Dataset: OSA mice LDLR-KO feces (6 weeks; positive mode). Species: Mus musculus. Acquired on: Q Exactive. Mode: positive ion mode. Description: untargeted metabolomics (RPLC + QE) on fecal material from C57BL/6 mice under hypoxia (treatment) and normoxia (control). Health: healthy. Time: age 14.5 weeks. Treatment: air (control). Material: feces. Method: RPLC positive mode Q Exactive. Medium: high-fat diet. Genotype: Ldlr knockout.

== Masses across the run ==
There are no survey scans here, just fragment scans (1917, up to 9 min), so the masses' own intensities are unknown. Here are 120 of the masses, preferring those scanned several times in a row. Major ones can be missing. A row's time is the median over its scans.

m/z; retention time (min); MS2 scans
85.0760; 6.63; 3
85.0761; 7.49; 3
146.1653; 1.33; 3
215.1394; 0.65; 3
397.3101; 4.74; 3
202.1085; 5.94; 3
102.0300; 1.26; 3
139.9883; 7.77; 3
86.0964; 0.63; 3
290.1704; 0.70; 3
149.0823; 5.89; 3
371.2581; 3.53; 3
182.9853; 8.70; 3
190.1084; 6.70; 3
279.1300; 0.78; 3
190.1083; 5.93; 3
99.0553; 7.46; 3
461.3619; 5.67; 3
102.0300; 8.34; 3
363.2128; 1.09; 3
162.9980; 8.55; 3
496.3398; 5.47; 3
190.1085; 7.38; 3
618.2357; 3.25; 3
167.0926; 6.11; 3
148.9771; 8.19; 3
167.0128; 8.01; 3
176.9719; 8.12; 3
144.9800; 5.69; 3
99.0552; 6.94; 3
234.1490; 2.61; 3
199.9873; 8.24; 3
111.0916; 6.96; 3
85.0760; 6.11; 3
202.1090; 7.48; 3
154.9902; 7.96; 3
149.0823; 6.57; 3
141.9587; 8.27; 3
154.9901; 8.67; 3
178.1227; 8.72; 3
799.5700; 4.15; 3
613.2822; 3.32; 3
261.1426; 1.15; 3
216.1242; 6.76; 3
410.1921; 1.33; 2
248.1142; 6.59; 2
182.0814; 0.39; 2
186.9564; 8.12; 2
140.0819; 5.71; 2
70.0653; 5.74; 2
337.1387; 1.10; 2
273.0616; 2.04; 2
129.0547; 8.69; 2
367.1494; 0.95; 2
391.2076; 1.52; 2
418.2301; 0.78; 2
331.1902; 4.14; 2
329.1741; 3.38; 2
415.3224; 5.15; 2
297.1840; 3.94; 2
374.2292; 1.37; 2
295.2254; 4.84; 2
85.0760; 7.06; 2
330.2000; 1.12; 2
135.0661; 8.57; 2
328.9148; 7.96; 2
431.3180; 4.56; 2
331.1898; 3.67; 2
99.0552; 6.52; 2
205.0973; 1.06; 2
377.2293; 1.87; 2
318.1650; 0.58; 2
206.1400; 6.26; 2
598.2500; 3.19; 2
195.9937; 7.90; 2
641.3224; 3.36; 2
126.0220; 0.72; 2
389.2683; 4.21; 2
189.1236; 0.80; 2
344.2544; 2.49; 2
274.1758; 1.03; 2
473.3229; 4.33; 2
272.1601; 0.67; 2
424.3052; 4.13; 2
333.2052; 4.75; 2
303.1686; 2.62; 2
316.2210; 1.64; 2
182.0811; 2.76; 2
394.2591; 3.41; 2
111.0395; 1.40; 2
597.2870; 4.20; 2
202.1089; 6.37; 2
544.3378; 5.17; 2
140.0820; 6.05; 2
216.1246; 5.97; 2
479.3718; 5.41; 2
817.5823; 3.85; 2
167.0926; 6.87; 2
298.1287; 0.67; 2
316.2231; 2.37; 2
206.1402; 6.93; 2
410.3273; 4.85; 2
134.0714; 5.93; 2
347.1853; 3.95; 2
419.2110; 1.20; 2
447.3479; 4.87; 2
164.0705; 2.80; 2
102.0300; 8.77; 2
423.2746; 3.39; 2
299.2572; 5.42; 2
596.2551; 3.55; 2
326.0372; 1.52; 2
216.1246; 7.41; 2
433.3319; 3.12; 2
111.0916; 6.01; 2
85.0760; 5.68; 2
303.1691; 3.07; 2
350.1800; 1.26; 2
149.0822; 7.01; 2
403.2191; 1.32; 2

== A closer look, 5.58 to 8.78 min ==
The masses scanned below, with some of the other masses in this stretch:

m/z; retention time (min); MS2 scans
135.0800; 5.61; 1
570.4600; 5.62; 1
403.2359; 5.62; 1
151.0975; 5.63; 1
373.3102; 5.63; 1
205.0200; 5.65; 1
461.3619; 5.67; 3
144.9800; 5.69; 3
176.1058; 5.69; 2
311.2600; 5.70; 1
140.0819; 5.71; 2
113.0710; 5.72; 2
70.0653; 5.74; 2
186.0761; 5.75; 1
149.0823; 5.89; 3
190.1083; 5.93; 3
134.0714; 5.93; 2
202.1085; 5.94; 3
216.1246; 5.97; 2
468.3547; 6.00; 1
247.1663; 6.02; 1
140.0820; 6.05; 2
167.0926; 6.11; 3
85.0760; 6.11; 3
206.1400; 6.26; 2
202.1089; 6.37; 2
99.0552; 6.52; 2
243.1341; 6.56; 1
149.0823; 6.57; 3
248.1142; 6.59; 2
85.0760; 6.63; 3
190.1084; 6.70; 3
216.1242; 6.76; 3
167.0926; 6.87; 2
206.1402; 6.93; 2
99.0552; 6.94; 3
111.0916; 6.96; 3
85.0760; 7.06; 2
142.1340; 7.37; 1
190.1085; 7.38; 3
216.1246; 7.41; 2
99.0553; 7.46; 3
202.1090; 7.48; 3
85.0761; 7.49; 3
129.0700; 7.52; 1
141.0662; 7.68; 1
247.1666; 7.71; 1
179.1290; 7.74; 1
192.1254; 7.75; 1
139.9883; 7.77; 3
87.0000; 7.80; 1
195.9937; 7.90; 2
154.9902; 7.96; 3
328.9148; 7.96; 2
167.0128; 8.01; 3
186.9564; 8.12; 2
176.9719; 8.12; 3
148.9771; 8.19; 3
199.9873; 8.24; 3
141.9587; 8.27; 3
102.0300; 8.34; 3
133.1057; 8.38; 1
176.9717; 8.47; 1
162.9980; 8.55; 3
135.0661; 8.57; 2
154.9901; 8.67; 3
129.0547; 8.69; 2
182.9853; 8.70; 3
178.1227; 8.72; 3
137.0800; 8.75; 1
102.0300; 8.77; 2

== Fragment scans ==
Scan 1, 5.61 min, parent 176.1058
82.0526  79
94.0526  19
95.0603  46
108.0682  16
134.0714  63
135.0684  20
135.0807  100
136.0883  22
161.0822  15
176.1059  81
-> Best ion formula, uncertain: C11H14NO+. This spectrum alone may not be enough to confirm it.

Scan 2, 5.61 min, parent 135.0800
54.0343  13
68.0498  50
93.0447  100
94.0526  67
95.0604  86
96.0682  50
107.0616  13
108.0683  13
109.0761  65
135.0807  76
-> The ion is C9H11O+. A better scan would help confirm this. Much of the strong signal is not assigned to this ion.

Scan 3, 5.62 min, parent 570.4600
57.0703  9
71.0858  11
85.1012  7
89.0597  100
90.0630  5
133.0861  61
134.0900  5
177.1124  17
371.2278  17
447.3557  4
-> C29H64NO9+; most likely C29H60O9 as [M+NH4]+. No structure assigned. Likely class: Organooxygen compounds.
Annotated peaks: 57.0703 = C4H9+ | 71.0858 = C5H11+ | 85.1012 = C6H13+ | 89.0597 = C4H9O2+ | 133.0861 = C6H13O3+ | 177.1124 = C8H17O4+ | 371.2278 = C16H35O9+
Structure candidates for C29H60O9 [M+NH4]+, most likely first: CCCCCCCCCCCC(C)OCCOCCOCCOCCOCCOCCOCCOCCO (26%) | CCCCCCCCCCCCCOCCOCCOCCOCCOCCOCCOCCOCCO (14%) | CCCCCCCCCCC(CC)OCCOCCOCCOCCOCCOCCOCCOCCO (in silico) (4%) | CCCCCCC(CCCCCC)OCCOCCOCCOCCOCCOCCOCCOCCO (in silico) (3%) | something else (53%)

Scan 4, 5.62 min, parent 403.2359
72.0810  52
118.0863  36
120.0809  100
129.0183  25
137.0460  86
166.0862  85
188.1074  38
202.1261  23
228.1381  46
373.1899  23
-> By mass alone: 120.0809 C8H10N+, 118.0863 C5H12NO2+, 72.0810 C4H10N+. Formula: undetermined. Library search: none.

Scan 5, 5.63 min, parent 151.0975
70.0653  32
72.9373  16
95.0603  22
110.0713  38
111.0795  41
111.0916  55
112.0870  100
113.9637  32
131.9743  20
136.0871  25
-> Best ion formula, uncertain: C7H11N4+.
Annotated peaks: 70.0653 = C4H8N+ (loss of C3H3N3) | 95.0603 = C5H7N2+ (loss of C2H4N2) | 110.0713 = C5H8N3+ (loss of C2H3N) | 111.0916 = C6H11N2+ (loss of CN2) | 112.0870 = C5H10N3+ (loss of C2HN)

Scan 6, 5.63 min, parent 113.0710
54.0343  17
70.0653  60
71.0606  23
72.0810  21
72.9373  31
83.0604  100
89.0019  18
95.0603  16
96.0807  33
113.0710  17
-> C5H9N2O+; most likely C5H8N2O as [M+H]+. No structure assigned.
Annotated peaks: 54.0343 = C3H4N+ (loss of C2H5NO) | 70.0653 = C4H8N+ (loss of HNCO) | 71.0606 = C3H7N2+ (loss of C2H2O) | 83.0604 = C4H7N2+ (loss of CH2O) | 95.0603 = C5H7N2+ (loss of H2O) | 113.0710 = C5H9N2O+ precursor

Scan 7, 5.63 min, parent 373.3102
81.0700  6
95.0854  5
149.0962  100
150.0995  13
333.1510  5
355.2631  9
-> By mass alone: 81.0700 C6H9+. Candidate ion formulas, none certain: C25H41O2+ 0.30. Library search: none.

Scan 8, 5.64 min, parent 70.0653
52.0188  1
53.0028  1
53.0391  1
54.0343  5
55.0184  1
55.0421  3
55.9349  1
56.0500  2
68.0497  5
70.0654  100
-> C4H8N+; most likely C4H7N as [M+H]+. No structure assigned.
Annotated peaks: 53.0391 = C4H5+ (loss of NH3) | 54.0343 = C3H4N+ (loss of CH4) | 56.0500 = C3H6N+ (loss of CH2) | 70.0654 = C4H8N+ precursor
Structure candidates for C4H7N [M+H]+, most likely first: 1-Pyrroline, C1=NCCC1 (15%) | 2-methylcyclopropan-1-imine, CC1CC1=N (4%) | something else (81%)

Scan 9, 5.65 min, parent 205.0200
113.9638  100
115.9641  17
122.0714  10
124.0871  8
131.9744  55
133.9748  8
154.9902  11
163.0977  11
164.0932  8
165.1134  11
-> Likely inorganic or metal-containing ion. A better scan would help confirm this.

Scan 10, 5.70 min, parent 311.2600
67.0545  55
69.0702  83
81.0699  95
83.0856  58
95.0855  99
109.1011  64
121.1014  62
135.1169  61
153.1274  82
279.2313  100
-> The ion is C19H35O3+. Likely class: Fatty Acyls.
Annotated peaks: 67.0545 = C5H7+ | 69.0702 = C5H9+ | 81.0699 = C6H9+ | 83.0856 = C6H11+ | 95.0855 = C7H11+ | 109.1011 = C8H13+ | 121.1014 = C9H13+ | 135.1169 = C10H15+ | 153.1274 = C10H17O+ | 279.2313 = C18H31O2+ (loss of CH4O)

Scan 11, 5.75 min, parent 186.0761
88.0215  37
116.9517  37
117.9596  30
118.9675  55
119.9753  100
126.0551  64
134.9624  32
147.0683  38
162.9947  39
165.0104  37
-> Best ion formula, uncertain: C8H12NO4+. This spectrum alone may not be enough to confirm it. Much of the strong signal is not assigned to this ion.

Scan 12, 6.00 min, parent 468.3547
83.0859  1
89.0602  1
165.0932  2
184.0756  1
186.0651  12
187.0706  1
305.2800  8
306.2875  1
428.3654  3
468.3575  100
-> By mass alone: 89.0602 C4H9O2+, 83.0859 C6H11+. Formula: undetermined. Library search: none.

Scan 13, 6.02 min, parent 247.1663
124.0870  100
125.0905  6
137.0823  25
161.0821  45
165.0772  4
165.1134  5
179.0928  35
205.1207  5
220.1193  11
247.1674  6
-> The ion is C12H19N6+.
Annotated peaks: 124.0870 = C6H10N3+ | 137.0823 = C6H9N4+ | 161.0821 = C8H9N4+ (loss of C4H10N2) | 165.1134 = C8H13N4+ (loss of C4H6N2) | 205.1207 = C9H13N6+ (loss of C3H6) | 247.1674 = C12H19N6+ precursor

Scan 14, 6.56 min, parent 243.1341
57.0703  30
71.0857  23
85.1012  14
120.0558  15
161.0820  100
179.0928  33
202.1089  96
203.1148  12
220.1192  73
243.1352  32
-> The ion is C12H15N6+. Another ion of the same compound would help confirm this.
Annotated peaks: 57.0703 = C4H9+ | 71.0857 = C5H11+ | 120.0558 = C6H6N3+ | 161.0820 = C8H9N4+ (loss of C4H6N2) | 202.1089 = C10H12N5+ (loss of C2H3N) | 243.1352 = C12H15N6+ precursor

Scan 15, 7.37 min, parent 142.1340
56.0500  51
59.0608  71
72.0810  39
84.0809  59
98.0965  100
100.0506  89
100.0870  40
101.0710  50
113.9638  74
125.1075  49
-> The ion is C7H16N3+.
Annotated peaks: 56.0500 = C3H6N+ (loss of C4H10N2) | 59.0608 = C2H7N2+ (loss of C5H9N) | 72.0810 = C4H10N+ (loss of C3H6N2) | 84.0809 = C5H10N+ (loss of C2H6N2) | 98.0965 = C6H12N+ (loss of CH4N2) | 100.0870 = C4H10N3+ (loss of C3H6) | 125.1075 = C7H13N2+ (loss of NH3)

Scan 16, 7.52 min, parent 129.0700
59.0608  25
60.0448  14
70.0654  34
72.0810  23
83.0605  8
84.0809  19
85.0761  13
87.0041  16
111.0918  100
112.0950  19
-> Formula: undetermined. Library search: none.

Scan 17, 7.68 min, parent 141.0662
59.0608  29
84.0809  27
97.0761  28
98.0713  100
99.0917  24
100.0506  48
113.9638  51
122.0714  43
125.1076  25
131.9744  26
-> C6H9N2O2+; most likely C6H8N2O2 as [M+H]+. No structure assigned. Much of the strong signal is not assigned to this ion.

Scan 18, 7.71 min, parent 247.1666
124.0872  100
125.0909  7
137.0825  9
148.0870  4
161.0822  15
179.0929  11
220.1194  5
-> The ion is C12H19N6+.
Annotated peaks: 124.0872 = C6H10N3+ | 137.0825 = C6H9N4+ | 148.0870 = C8H10N3+ (loss of C4H9N3) | 161.0822 = C8H9N4+ (loss of C4H10N2)

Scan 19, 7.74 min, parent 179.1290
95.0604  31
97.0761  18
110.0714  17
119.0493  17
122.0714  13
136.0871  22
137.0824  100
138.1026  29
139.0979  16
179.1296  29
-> The ion is C9H15N4+.
Annotated peaks: 95.0604 = C5H7N2+ (loss of C4H8N2) | 97.0761 = C5H9N2+ (loss of C4H6N2) | 110.0714 = C5H8N3+ (loss of C4H7N) | 122.0714 = C6H8N3+ (loss of C3H7N) | 136.0871 = C7H10N3+ (loss of C2H5N) | 137.0824 = C6H9N4+ (loss of C3H6) | 138.1026 = C7H12N3+ (loss of C2H3N) | 139.0979 = C6H11N4+ (loss of C3H4) | 179.1296 = C9H15N4+ precursor

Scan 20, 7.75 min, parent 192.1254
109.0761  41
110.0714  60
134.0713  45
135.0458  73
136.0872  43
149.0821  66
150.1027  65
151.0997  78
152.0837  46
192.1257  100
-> The ion is C9H14N5+.
Annotated peaks: 109.0761 = C6H9N2+ (loss of C3H5N3) | 110.0714 = C5H8N3+ (loss of C4H6N2) | 134.0713 = C7H8N3+ (loss of C2H6N2) | 136.0872 = C7H10N3+ (loss of C2H4N2) | 149.0821 = C7H9N4+ (loss of C2H5N) | 150.1027 = C8H12N3+ (loss of CH2N2) | 192.1257 = C9H14N5+ precursor

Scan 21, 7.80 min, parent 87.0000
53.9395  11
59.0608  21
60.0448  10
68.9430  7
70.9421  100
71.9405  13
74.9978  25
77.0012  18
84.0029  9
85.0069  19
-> Formula: undetermined. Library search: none.

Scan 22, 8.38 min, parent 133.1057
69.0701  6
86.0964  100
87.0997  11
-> Formula: undetermined. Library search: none.

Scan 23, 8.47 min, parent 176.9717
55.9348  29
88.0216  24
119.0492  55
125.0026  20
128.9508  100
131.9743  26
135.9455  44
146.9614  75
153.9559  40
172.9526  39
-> Likely inorganic or metal-containing ion.

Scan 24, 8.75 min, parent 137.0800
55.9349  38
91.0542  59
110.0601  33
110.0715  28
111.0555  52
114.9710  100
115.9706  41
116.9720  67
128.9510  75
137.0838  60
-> Formula: undetermined. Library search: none.

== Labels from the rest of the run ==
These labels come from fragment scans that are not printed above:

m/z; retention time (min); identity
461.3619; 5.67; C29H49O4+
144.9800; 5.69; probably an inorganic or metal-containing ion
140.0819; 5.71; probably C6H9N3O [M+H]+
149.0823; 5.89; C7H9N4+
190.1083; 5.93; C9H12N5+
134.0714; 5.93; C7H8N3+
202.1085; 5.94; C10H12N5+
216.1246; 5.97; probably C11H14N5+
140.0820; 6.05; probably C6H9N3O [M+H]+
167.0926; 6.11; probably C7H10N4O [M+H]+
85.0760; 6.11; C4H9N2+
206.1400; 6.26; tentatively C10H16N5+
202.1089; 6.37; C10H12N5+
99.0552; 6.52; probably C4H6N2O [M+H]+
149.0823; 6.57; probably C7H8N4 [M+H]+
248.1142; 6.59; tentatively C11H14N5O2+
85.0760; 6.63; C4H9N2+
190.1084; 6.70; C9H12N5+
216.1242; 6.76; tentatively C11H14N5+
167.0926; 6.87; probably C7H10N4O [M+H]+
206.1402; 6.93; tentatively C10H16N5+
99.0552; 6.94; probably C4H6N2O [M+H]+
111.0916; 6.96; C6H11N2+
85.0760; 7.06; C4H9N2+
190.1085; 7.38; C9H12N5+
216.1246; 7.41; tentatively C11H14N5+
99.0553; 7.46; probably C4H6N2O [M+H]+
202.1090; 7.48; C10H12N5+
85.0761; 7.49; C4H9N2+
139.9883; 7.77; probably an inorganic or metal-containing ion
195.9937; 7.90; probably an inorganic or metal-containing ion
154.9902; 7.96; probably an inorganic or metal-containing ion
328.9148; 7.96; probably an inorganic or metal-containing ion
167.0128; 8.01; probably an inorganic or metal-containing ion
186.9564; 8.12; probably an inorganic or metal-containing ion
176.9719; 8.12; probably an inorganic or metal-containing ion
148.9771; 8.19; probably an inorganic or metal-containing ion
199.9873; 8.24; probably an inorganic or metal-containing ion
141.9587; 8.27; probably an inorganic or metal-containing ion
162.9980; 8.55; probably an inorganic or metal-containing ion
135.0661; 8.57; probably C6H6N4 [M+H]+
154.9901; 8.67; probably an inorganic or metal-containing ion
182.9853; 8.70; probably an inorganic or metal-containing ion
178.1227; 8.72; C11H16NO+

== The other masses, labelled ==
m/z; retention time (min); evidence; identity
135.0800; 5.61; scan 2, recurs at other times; probably C9H11O+ (the spectrum may be mixed) (perhaps background, or a peak's tail)
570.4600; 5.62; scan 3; probably C29H60O9 [M+NH4]+
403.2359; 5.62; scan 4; unlabelled
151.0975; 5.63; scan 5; tentatively C7H11N4+
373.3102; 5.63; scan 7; unlabelled
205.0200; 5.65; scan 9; probably an inorganic or metal-containing ion
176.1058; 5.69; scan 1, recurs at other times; tentatively C11H14NO+ (perhaps background, or a peak's tail)
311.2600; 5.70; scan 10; C19H35O3+
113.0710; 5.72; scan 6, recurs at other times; probably C5H8N2O [M+H]+ (perhaps background, or a peak's tail)
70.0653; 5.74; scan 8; probably C4H7N [M+H]+
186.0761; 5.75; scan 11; tentatively C8H12NO4+ (the spectrum may be mixed)
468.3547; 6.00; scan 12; unlabelled
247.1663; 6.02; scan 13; C12H19N6+
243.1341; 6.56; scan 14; probably C12H15N6+
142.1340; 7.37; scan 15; C7H16N3+
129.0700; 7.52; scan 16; unlabelled
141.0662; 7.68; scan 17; probably C6H8N2O2 [M+H]+ (the spectrum may be mixed)
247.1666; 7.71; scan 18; C12H19N6+
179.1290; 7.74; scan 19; C9H15N4+
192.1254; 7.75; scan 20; C9H14N5+
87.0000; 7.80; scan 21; unlabelled
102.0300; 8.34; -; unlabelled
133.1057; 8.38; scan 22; unlabelled
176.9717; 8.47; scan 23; probably an inorganic or metal-containing ion
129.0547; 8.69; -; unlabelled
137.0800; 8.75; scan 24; unlabelled
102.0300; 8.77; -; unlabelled